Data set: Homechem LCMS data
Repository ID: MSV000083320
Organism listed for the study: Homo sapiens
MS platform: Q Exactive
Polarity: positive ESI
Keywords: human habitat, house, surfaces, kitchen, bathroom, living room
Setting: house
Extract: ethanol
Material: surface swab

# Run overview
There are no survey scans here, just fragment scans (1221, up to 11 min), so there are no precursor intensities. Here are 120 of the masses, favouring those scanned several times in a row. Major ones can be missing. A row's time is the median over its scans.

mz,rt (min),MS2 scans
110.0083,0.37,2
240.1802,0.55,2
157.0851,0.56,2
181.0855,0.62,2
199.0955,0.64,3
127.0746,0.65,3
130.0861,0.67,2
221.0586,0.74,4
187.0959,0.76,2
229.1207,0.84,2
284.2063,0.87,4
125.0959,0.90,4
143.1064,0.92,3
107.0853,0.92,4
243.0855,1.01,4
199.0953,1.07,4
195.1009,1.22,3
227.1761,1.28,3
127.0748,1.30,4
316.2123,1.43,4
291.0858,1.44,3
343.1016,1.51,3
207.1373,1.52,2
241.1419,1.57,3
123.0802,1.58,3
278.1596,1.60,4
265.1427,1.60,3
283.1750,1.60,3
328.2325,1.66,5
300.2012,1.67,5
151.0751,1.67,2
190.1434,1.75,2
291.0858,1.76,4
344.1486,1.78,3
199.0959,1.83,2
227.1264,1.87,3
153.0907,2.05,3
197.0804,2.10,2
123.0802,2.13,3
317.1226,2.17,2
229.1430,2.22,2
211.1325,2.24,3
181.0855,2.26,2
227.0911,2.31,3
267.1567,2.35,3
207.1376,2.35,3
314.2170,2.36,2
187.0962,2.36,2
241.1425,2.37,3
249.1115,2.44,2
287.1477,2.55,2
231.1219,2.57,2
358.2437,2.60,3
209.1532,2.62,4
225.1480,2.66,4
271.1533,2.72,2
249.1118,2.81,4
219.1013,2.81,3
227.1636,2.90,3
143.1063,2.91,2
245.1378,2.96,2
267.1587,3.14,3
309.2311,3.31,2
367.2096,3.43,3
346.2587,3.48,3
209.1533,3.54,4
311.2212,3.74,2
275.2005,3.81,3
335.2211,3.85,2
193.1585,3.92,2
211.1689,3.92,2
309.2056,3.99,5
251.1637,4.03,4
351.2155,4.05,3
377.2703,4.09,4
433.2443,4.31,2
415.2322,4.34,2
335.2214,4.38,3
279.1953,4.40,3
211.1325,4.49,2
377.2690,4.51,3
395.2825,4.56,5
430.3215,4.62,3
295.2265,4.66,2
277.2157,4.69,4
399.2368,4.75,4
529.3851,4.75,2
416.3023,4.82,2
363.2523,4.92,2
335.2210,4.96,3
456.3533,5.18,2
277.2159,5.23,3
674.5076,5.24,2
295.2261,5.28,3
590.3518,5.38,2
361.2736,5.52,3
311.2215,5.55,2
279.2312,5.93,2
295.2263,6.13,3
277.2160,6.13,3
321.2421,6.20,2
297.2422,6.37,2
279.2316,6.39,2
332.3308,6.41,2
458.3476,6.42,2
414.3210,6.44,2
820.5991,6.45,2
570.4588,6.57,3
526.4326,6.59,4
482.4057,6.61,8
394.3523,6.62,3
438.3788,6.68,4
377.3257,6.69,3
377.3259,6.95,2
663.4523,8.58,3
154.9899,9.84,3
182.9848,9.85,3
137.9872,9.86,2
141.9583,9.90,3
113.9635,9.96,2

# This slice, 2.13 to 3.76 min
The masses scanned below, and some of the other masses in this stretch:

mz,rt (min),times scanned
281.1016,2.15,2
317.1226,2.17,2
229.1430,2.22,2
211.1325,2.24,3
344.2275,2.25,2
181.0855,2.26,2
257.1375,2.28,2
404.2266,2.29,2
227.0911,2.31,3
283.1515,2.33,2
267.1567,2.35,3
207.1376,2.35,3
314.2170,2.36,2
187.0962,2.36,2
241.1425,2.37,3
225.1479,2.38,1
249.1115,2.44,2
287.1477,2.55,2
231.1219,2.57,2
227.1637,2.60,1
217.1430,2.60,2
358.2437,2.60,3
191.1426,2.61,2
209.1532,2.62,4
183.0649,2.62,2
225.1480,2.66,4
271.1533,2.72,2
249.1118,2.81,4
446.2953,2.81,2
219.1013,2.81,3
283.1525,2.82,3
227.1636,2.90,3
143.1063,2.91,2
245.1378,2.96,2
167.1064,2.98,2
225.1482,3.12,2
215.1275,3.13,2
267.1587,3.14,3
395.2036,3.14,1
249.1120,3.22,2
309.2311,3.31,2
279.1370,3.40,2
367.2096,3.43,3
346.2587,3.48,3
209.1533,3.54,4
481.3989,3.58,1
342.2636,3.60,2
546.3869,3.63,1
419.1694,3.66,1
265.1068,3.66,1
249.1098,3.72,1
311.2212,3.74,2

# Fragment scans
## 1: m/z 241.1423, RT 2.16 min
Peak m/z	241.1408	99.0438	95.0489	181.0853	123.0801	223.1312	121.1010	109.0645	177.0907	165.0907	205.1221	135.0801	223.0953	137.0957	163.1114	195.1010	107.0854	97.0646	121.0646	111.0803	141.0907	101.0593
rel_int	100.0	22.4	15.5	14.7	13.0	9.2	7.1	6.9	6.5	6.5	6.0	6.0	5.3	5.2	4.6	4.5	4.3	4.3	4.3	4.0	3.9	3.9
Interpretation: Losses from the precursor: H2O to 223.1312, 2 H2O to 205.1221, C2H6O to 195.1010. Ranked ion formulas (unconfirmed): C13H21O4+, score 0.85. The first would be C13H20O4 as [M+H]+. Assuming C13H21O4+: assigned product ions: 205.1221 C13H17O2+, 195.1010 C11H15O3+, 181.0853 C10H13O3+, 177.0907 C11H13O2+, 165.0907 C10H13O2+, 163.1114 C11H15O+, 141.0907 C8H13O2+, 137.0957 C9H13O+, 135.0801 C9H11O+, 123.0801 C8H11O+, 121.1010 C9H13+, 121.0646 C8H9O+, 111.0803 C7H11O+, 109.0645 C7H9O+, 107.0854 C8H11+, 101.0593 C5H9O2+, 99.0438 C5H7O2+, 97.0646 C6H9O+, 95.0489 C6H7O+. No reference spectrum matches. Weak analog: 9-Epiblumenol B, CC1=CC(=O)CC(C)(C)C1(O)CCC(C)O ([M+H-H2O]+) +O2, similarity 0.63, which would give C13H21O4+.

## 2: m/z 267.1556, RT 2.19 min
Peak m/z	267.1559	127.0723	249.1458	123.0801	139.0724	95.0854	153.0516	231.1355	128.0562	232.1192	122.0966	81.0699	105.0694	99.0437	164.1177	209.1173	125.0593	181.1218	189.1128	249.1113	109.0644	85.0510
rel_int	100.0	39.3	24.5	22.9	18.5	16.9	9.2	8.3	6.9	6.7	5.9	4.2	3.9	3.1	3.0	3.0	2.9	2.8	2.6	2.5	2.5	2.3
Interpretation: Losses from the precursor: H2O to 249.1458, H2O + NH3 to 232.1192, 2 H2O to 231.1355. Ranked ion formulas (unconfirmed): C11H19N6O2+, score 0.77. The first would be C11H18N6O2 as [M+H]+. Assuming C11H19N6O2+: fragment formulas: 249.1458 C11H17N6O+, 232.1192 C11H14N5O+, 231.1355 C11H15N6+, 189.1128 C10H13N4+, 164.1177 C9H14N3+, 125.0593 C7H9O2+, 122.0966 C8H12N+, 109.0644 C7H9O+, 99.0437 C5H7O2+, 95.0854 C7H11+, 81.0699 C6H9+. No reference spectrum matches.

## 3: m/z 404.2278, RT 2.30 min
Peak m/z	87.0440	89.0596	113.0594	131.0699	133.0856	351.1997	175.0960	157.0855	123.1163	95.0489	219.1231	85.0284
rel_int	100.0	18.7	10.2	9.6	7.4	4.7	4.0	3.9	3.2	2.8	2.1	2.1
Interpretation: C19H34NO8+; most likely C19H30O8 as [M+NH4]+. No structure assigned. Class: Prenol lipids. This scan alone may not settle the call.
Structure candidates for C19H30O8 [M+NH4]+, most likely first: CC(=O)C=C(O)C1=C(C)CC(OC2OC(CO)C(O)C(O)C2O)CC1(C)C, p=20%; CC(=O)C=CC12OC1(C)CC(OC1OC(CO)C(O)C(O)C1O)CC2(C)C, p=8%; Sonchuionoside C, CC(=O)C=CC1=C(C)C(O)C(OC2OC(CO)C(O)C(O)C2O)CC1(C)C, p=5%; Citroside A, CC(=O)C=C=C1C(C)(C)CC(O)CC1(C)OC1OC(CO)C(O)C(O)C1O, p=4%; not listed, p=63%
Peak assignments: 87.0440 C4H7O2+; 89.0596 C4H9O2+; 113.0594 C6H9O2+; 131.0699 C6H11O3+; 133.0856 C6H13O3+; 351.1997 C16H31O8+ (C3H3N lost)

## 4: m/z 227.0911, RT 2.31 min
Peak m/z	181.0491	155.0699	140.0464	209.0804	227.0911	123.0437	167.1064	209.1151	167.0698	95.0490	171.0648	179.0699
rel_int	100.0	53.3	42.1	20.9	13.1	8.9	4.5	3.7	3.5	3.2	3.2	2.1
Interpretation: Tentatively COc1cc(C(=O)CCO)cc(OC)c1O or a related isomer (C11H14O5, [M+H]+). Class: Organooxygen compounds.
Structure candidates for C11H14O5 [M+H]+, most likely first: COc1cc(C(=O)CCO)cc(OC)c1O, p=40%; not listed, p=60%
Peak assignments: 123.0437 C7H7O2+; 140.0464 C7H8O3+•; 155.0699 C8H11O3+ (C3H4O2 lost); 181.0491 C9H9O4+ (C2H6O lost); 209.0804 C11H13O4+ (H2O lost); 227.0911 C11H15O5+ (precursor)

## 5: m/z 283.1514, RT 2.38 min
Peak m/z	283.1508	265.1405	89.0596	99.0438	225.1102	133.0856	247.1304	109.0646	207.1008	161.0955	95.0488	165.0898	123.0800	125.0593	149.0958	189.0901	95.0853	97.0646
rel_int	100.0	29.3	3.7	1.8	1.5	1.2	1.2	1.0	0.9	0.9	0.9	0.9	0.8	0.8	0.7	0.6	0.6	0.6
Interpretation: C13H24NaO5+; most likely C13H24O5 as [M+Na]+. No structure assigned.
Peak assignments: 89.0596 C4H9O2+; 99.0438 C5H7O2+; 133.0856 C6H13O3+; 225.1102 C10H18NaO4+ (C3H6O lost); 265.1405 C13H22NaO4+ (H2O lost); 283.1508 C13H24NaO5+ (precursor)

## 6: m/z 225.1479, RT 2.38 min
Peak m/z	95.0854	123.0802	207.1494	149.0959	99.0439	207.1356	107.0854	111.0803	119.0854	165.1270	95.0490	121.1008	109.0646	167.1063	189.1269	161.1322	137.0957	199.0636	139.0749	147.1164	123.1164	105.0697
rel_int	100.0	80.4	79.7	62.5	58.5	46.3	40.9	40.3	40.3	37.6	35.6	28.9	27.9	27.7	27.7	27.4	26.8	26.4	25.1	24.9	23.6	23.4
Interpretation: C13H21O3+; most likely C13H20O3 as [M+H]+. No structure assigned.
Peak assignments: 95.0490 C6H7O+; 95.0854 C7H11+; 99.0439 C5H7O2+; 105.0697 C8H9+; 107.0854 C8H11+; 109.0646 C7H9O+; 111.0803 C7H11O+; 119.0854 C9H11+; 121.1008 C9H13+; 123.0802 C8H11O+; 123.1164 C9H15+; 137.0957 C9H13O+ (C4H8O2 lost); 139.0749 C8H11O2+ (C5H10O lost); 147.1164 C11H15+ (C2H6O3 lost); 149.0959 C10H13O+ (C3H8O2 lost); 161.1322 C12H17+ (CH2O2 + H2O lost); 165.1270 C11H17O+ (C2H4O2 lost); 167.1063 C10H15O2+ (C3H6O lost); 189.1269 C13H17O+ (2 H2O lost)

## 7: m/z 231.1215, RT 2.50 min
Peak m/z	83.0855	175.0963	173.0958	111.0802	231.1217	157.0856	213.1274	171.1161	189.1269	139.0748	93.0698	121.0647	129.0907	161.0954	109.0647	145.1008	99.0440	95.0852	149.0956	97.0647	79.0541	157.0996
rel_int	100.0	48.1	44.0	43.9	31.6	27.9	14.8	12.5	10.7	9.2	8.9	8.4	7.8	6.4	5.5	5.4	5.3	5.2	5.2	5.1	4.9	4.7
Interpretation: Tentative composition C11H19O5+. This scan alone may not settle the call.
Structure candidates for C11H18O5 [M+H]+, most likely first: 8-(oxiran-2-ylmethoxy)-8-oxooctanoic acid, O=C(O)CCCCCCC(=O)OCC1CO1, p=18%; not listed, p=82%
Peak assignments: 79.0541 C6H7+; 83.0855 C6H11+; 93.0698 C7H9+; 95.0852 C7H11+; 97.0647 C6H9O+; 99.0440 C5H7O2+; 109.0647 C7H9O+; 111.0802 C7H11O+; 121.0647 C8H9O+; 129.0907 C7H13O2+; 139.0748 C8H11O2+ (C3H8O3 lost); 149.0956 C10H13O+; 157.0856 C8H13O3+ (C3H6O2 lost); 175.0963 C8H15O4+ (C3H4O lost); 231.1217 C11H19O5+ (precursor)

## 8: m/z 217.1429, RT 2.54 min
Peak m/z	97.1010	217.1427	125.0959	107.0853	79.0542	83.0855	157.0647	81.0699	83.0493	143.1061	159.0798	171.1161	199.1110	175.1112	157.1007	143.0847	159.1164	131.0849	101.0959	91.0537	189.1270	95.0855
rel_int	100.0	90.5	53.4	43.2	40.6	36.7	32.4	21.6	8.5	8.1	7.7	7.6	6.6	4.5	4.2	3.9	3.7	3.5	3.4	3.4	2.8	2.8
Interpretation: Tentatively the lipid MG 8:0;O (C11H22O5, [M+H-H2O]+).
Peak assignments: 79.0542 C6H7+; 81.0699 C6H9+; 83.0493 C5H7O+; 83.0855 C6H11+; 97.1010 C7H13+; 107.0853 C8H11+; 125.0959 C8H13O+ (C3H8O3 lost); 143.1061 C8H15O2+ (C3H6O2 lost); 217.1427 C11H21O4+ (precursor)

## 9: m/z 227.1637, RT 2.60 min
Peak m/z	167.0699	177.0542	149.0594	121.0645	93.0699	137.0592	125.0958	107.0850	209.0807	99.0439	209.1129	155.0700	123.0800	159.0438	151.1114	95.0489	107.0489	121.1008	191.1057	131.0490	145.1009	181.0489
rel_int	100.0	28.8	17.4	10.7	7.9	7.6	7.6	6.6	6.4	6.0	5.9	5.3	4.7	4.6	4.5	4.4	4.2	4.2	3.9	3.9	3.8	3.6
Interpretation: Composition C13H23O3+; not identified further. This scan alone may not settle the call. Some main peaks are unassigned, so the spectrum may be mixed.

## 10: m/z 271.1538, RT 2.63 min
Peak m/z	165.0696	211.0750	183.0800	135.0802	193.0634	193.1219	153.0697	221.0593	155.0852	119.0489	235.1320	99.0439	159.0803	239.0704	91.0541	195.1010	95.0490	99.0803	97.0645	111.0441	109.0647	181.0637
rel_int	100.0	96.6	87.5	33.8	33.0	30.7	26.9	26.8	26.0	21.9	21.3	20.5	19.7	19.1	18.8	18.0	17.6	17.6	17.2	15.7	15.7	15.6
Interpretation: Composition C14H23O5+; not identified further. This scan alone may not settle the call.
Peak assignments: 91.0541 C7H7+; 95.0490 C6H7O+; 97.0645 C6H9O+; 99.0439 C5H7O2+; 99.0803 C6H11O+; 109.0647 C7H9O+; 111.0441 C6H7O2+; 119.0489 C8H7O+; 135.0802 C9H11O+; 153.0697 C12H9+; 155.0852 C12H11+; 159.0803 C11H11O+; 183.0800 C13H11O+; 193.1219 C12H17O2+ (C2H6O3 lost); 195.1010 C11H15O3+ (C3H8O2 lost); 235.1320 C14H19O3+ (2 H2O lost)

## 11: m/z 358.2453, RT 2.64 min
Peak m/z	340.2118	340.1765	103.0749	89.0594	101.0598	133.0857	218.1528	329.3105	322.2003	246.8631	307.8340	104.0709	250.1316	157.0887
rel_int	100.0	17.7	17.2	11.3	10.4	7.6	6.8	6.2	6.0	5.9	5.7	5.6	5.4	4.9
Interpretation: By mass alone: 133.0857 C6H13O3+, 104.0709 C4H10NO2+, 103.0749 C5H11O2+, 101.0598 C5H9O2+, 89.0594 C4H9O2+. No formula scored well. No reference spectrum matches.

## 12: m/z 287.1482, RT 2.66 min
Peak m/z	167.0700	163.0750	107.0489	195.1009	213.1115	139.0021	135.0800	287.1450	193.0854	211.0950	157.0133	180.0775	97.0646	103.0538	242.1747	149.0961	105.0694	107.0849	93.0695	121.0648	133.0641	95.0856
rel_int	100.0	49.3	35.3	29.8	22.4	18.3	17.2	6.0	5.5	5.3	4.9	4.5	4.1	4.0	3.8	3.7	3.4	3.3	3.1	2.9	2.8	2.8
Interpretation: [M+H]+ of C14H22O6; best candidate, uncertain: COc1cc(CCCO)cc(OC)c1OC(CO)CO. Class: Benzene and substituted derivatives.
Structure candidates for C14H22O6 [M+H]+, most likely first: COc1cc(CCCO)cc(OC)c1OC(CO)CO, p=67%; not listed, p=33%
Peak assignments: 97.0646 C6H9O+; 107.0489 C7H7O+; 135.0800 C9H11O+; 157.0133 C6H5O5+; 167.0700 C9H11O3+; 193.0854 C11H13O3+; 195.1009 C11H15O3+ (C3H8O3 lost); 213.1115 C11H17O4+ (C3H6O2 lost); 287.1450 C14H23O6+ (precursor)

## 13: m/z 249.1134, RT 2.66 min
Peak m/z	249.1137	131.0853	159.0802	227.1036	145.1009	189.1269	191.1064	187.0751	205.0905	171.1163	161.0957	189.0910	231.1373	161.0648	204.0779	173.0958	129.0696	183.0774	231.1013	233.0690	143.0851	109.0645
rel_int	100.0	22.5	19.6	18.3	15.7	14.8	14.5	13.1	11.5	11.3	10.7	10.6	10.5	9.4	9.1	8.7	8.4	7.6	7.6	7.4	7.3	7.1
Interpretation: By mass alone: 171.1163 C13H15+, 145.1009 C11H13+, 143.0851 C11H11+, 131.0853 C10H11+, 129.0696 C10H9+, 109.0645 C7H9O+. No formula scored well. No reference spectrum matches.

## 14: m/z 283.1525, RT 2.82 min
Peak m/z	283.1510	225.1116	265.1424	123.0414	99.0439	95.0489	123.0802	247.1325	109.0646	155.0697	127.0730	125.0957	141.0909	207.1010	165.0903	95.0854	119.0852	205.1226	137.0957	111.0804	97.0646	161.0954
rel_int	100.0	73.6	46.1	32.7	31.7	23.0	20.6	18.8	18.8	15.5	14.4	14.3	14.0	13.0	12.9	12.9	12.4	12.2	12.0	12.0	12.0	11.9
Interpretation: Losses from the precursor: H2O to 265.1424, 2 H2O to 247.1325, C6H10O4 to 137.0957. By mass alone: 161.0954 C11H13O+, 155.0697 C8H11O3+, 141.0909 C8H13O2+, 137.0957 C9H13O+, 125.0957 C8H13O+, 123.0802 C8H11O+, 119.0852 C9H11+, 111.0804 C7H11O+, 109.0646 C7H9O+, 99.0439 C5H7O2+, 97.0646 C6H9O+, 95.0854 C7H11+, 95.0489 C6H7O+. No formula scored well. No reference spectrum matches.

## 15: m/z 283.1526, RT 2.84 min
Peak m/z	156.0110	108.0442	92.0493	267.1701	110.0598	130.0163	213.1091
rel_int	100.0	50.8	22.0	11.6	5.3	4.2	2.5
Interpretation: Tentative composition C15H23O5+. This scan alone may not settle the call. Some main peaks are unassigned, so the spectrum may be mixed.

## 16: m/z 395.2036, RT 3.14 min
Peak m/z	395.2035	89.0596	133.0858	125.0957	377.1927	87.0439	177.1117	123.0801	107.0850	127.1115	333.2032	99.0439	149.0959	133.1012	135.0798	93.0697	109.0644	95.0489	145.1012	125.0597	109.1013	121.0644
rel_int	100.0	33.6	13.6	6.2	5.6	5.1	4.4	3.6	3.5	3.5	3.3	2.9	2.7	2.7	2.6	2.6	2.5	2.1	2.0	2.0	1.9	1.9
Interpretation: Composition C19H32NaO7+; not identified further. This ion alone may not settle the call.
Peak assignments: 87.0439 C4H7O2+; 89.0596 C4H9O2+; 93.0697 C7H9+; 95.0489 C6H7O+; 99.0439 C5H7O2+; 107.0850 C8H11+; 109.0644 C7H9O+; 109.1013 C8H13+; 121.0644 C8H9O+; 123.0801 C8H11O+; 125.0597 C7H9O2+; 125.0957 C8H13O+; 127.1115 C8H15O+; 133.0858 C6H13O3+; 133.1012 C10H13+; 135.0798 C9H11O+; 145.1012 C11H13+; 149.0959 C10H13O+; 177.1117 C8H17O4+; 333.2032 C18H30NaO4+ (CH2O3 lost); 377.1927 C19H30NaO6+ (H2O lost); 395.2035 C19H32NaO7+ (precursor)

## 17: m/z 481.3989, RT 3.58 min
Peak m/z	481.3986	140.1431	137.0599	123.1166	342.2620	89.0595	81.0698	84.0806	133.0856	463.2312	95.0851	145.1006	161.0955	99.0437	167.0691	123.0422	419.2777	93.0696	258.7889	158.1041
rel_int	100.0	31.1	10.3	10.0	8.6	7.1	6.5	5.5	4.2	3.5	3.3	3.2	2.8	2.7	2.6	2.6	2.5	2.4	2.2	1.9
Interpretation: C28H53N2O4+; most likely C28H52N2O4 as [M+H]+. No structure assigned. Class: Fatty Acyls.
Structure candidates for C28H52N2O4 [M+H]+, most likely first: Bis(2,2,6,6-tetramethyl-4-piperidyl)sebacate, CC1(C)CC(OC(=O)CCCCCCCCC(=O)OC2CC(C)(C)NC(C)(C)C2)CC(C)(C)N1, p=16%; CC1(C)CC(OC(=O)C(CCCCCCCC(=O)O)C2CC(C)(C)NC(C)(C)C2)CC(C)(C)N1, p=4%; bis(2,2,4,6-tetramethylpiperidin-4-yl) decanedioate, CC1CC(C)(OC(=O)CCCCCCCCC(=O)OC2(C)CC(C)NC(C)(C)C2)CC(C)(C)N1, p=3%; bis(2,2,6,6-tetramethylpiperidin-3-yl) decanedioate, CC1(C)CCC(OC(=O)CCCCCCCCC(=O)OC2CCC(C)(C)NC2(C)C)C(C)(C)N1, p=3%; not listed, p=74%
Peak assignments: 81.0698 C6H9+; 84.0806 C5H10N+; 93.0696 C7H9+; 95.0851 C7H11+; 99.0437 C5H7O2+; 123.1166 C9H15+; 137.0599 C8H9O2+; 140.1431 C9H18N+; 145.1006 C11H13+; 161.0955 C11H13O+; 167.0691 C9H11O3+; 481.3986 C28H53N2O4+ (precursor)

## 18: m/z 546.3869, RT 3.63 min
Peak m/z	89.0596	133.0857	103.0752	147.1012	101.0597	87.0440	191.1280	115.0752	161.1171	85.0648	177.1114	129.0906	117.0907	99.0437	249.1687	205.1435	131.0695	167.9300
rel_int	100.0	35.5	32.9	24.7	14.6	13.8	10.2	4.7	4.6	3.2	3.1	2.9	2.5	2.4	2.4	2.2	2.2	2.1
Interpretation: By mass alone: 147.1012 C7H15O3+, 133.0857 C6H13O3+, 103.0752 C5H11O2+, 101.0597 C5H9O2+, 89.0596 C4H9O2+, 87.0440 C4H7O2+. No formula scored well. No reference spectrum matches.

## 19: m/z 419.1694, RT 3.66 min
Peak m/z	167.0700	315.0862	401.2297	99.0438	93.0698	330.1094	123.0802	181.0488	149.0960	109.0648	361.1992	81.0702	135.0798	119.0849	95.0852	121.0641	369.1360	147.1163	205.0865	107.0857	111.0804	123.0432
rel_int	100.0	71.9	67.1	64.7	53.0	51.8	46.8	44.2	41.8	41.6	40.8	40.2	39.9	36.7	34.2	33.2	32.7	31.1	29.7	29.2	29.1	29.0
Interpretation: Likely syringaresinol, COc1cc(C2OCC3C(c4cc(OC)c(O)c(OC)c4)OCC23)cc(OC)c1O (C22H26O8, [M+H]+).
Structure candidates for C22H26O8 [M+H]+, most likely first: syringaresinol, COc1cc(C2OCC3C(c4cc(OC)c(O)c(OC)c4)OCC23)cc(OC)c1O, p=78%; COc1cc(C2OCC3C2COC3(OC)c2cc(OC)c(O)c(OC)c2)ccc1O, p=6%; COc1cc(O)cc(OC)c1C1OCC2C(c3c(OC)cc(O)cc3OC)OCC12, p=3%; not listed, p=13%
Peak assignments: 81.0702 C6H9+; 93.0698 C7H9+; 95.0852 C7H11+; 99.0438 C5H7O2+; 107.0857 C8H11+; 109.0648 C7H9O+; 111.0804 C7H11O+; 119.0849 C9H11+; 121.0641 C8H9O+; 123.0432 C7H7O2+; 123.0802 C8H11O+; 135.0798 C9H11O+; 147.1163 C11H15+; 149.0960 C10H13O+; 167.0700 C9H11O3+; 181.0488 C9H9O4+; 205.0865 C12H13O3+; 315.0862 C17H15O6+; 330.1094 C18H18O6+•

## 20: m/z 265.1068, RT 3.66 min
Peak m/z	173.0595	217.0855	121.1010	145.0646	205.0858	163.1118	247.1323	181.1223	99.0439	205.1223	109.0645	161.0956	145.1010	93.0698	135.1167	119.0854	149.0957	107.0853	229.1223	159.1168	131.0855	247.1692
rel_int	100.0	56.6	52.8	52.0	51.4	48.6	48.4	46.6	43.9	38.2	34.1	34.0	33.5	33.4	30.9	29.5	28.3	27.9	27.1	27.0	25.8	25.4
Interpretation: Composition C14H17O5+; not identified further. This scan alone may not settle the call.
Peak assignments: 93.0698 C7H9+; 99.0439 C5H7O2+; 107.0853 C8H11+; 109.0645 C7H9O+; 119.0854 C9H11+; 121.1010 C9H13+; 131.0855 C10H11+; 135.1167 C10H15+; 145.0646 C10H9O+; 145.1010 C11H13+; 149.0957 C10H13O+; 159.1168 C12H15+; 161.0956 C11H13O+; 163.1118 C11H15O+; 173.0595 C11H9O2+ (C3H8O3 lost); 181.1223 C11H17O2+ (C3O3 lost); 205.0858 C12H13O3+ (C2H4O2 lost); 217.0855 C13H13O3+ (CH4O2 lost)

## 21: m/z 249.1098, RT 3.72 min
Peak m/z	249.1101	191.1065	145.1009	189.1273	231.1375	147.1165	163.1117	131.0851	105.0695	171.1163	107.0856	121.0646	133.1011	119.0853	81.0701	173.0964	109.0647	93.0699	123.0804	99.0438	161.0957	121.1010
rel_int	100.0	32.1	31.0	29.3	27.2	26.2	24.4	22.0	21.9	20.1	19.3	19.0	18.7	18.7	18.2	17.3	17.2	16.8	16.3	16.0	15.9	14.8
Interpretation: Tentative composition C12H18NaO4+. This ion alone may not settle the call.
Peak assignments: 81.0701 C6H9+; 93.0699 C7H9+; 99.0438 C5H7O2+; 105.0695 C8H9+; 107.0856 C8H11+; 109.0647 C7H9O+; 119.0853 C9H11+; 121.0646 C8H9O+; 121.1010 C9H13+; 123.0804 C8H11O+; 131.0851 C10H11+; 133.1011 C10H13+; 145.1009 C11H13+; 147.1165 C11H15+; 161.0957 C11H13O+; 163.1117 C11H15O+ (CH3NaO3 lost); 173.0964 C12H13O+; 191.1065 C12H15O2+; 249.1101 C12H18NaO4+ (precursor)

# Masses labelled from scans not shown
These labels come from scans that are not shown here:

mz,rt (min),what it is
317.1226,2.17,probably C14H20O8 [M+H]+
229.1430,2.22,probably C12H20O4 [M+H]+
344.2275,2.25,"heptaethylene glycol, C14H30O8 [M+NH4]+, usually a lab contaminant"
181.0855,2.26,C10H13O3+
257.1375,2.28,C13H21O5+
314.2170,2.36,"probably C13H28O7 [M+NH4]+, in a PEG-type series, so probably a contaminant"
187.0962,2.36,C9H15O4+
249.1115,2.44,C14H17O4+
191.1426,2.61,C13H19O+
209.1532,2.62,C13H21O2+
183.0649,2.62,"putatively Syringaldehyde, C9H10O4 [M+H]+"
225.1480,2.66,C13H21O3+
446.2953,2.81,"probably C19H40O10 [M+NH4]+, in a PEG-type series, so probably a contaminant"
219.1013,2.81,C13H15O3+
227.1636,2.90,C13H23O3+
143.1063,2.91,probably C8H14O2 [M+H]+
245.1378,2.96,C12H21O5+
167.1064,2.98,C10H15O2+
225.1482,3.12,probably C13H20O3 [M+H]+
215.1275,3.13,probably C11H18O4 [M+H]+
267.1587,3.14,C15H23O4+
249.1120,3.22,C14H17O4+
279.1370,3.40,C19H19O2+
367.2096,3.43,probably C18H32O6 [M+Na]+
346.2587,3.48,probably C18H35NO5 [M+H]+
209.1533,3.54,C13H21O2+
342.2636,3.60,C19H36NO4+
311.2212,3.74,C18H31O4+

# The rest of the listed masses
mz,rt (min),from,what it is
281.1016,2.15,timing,probably [M+H-2H2O]+ of the molecule that gives 317.1226 (C14H20O8)
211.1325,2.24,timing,probably [M+H-H2O]+ of the molecule that gives 229.1430 (C12H20O4)
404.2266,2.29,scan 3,probably C19H30O8 [M+NH4]+
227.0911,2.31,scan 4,"tentatively COc1cc(C(=O)CCO)cc(OC)c1O or an isomer, C11H14O5 [M+H]+"
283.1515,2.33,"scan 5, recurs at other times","probably C13H24O5 [M+Na]+ (perhaps background, or a peak's tail)"
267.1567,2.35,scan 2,not assigned
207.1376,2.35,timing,probably [M+H-H2O]+ of the molecule that gives 225.1479 (C13H20O3)
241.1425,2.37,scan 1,not assigned
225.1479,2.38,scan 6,probably C13H20O3 [M+H]+
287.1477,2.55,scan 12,"tentatively COc1cc(CCCO)cc(OC)c1OC(CO)CO, C14H22O6 [M+H]+"
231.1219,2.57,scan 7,tentatively C11H19O5+
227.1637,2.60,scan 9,probably C13H23O3+ (the spectrum may be mixed)
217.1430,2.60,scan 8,"tentatively MG 8:0;O, C11H22O5 [M+H-H2O]+"
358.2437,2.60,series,"probably an ethoxylated polymer, one of a series with steps of C2H4O"
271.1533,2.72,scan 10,probably C14H23O5+
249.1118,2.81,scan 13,not assigned
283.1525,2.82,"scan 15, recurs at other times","tentatively C15H23O5+ (the spectrum may be mixed) (perhaps background, or a peak's tail)"
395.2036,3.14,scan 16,probably C19H32NaO7+
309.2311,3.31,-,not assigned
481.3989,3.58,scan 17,probably C28H52N2O4 [M+H]+
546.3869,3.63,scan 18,not assigned
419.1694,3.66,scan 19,"likely syringaresinol, C22H26O8 [M+H]+"
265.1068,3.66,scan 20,probably C14H17O5+
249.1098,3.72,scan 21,tentatively C12H18NaO4+

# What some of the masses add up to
- At 2.17 min, 2 masses probably come from one molecule, C14H20O8: 317.1226 [M+H]+ and 281.1016 [M+H-2H2O]+.
- At 2.22 min, 2 masses probably come from one molecule, C12H20O4: 229.1430 [M+H]+ and 211.1325 [M+H-H2O]+.
- At 2.38 min, 2 masses probably come from one molecule, C13H20O3: 225.1479 [M+H]+ and 207.1376 [M+H-H2O]+.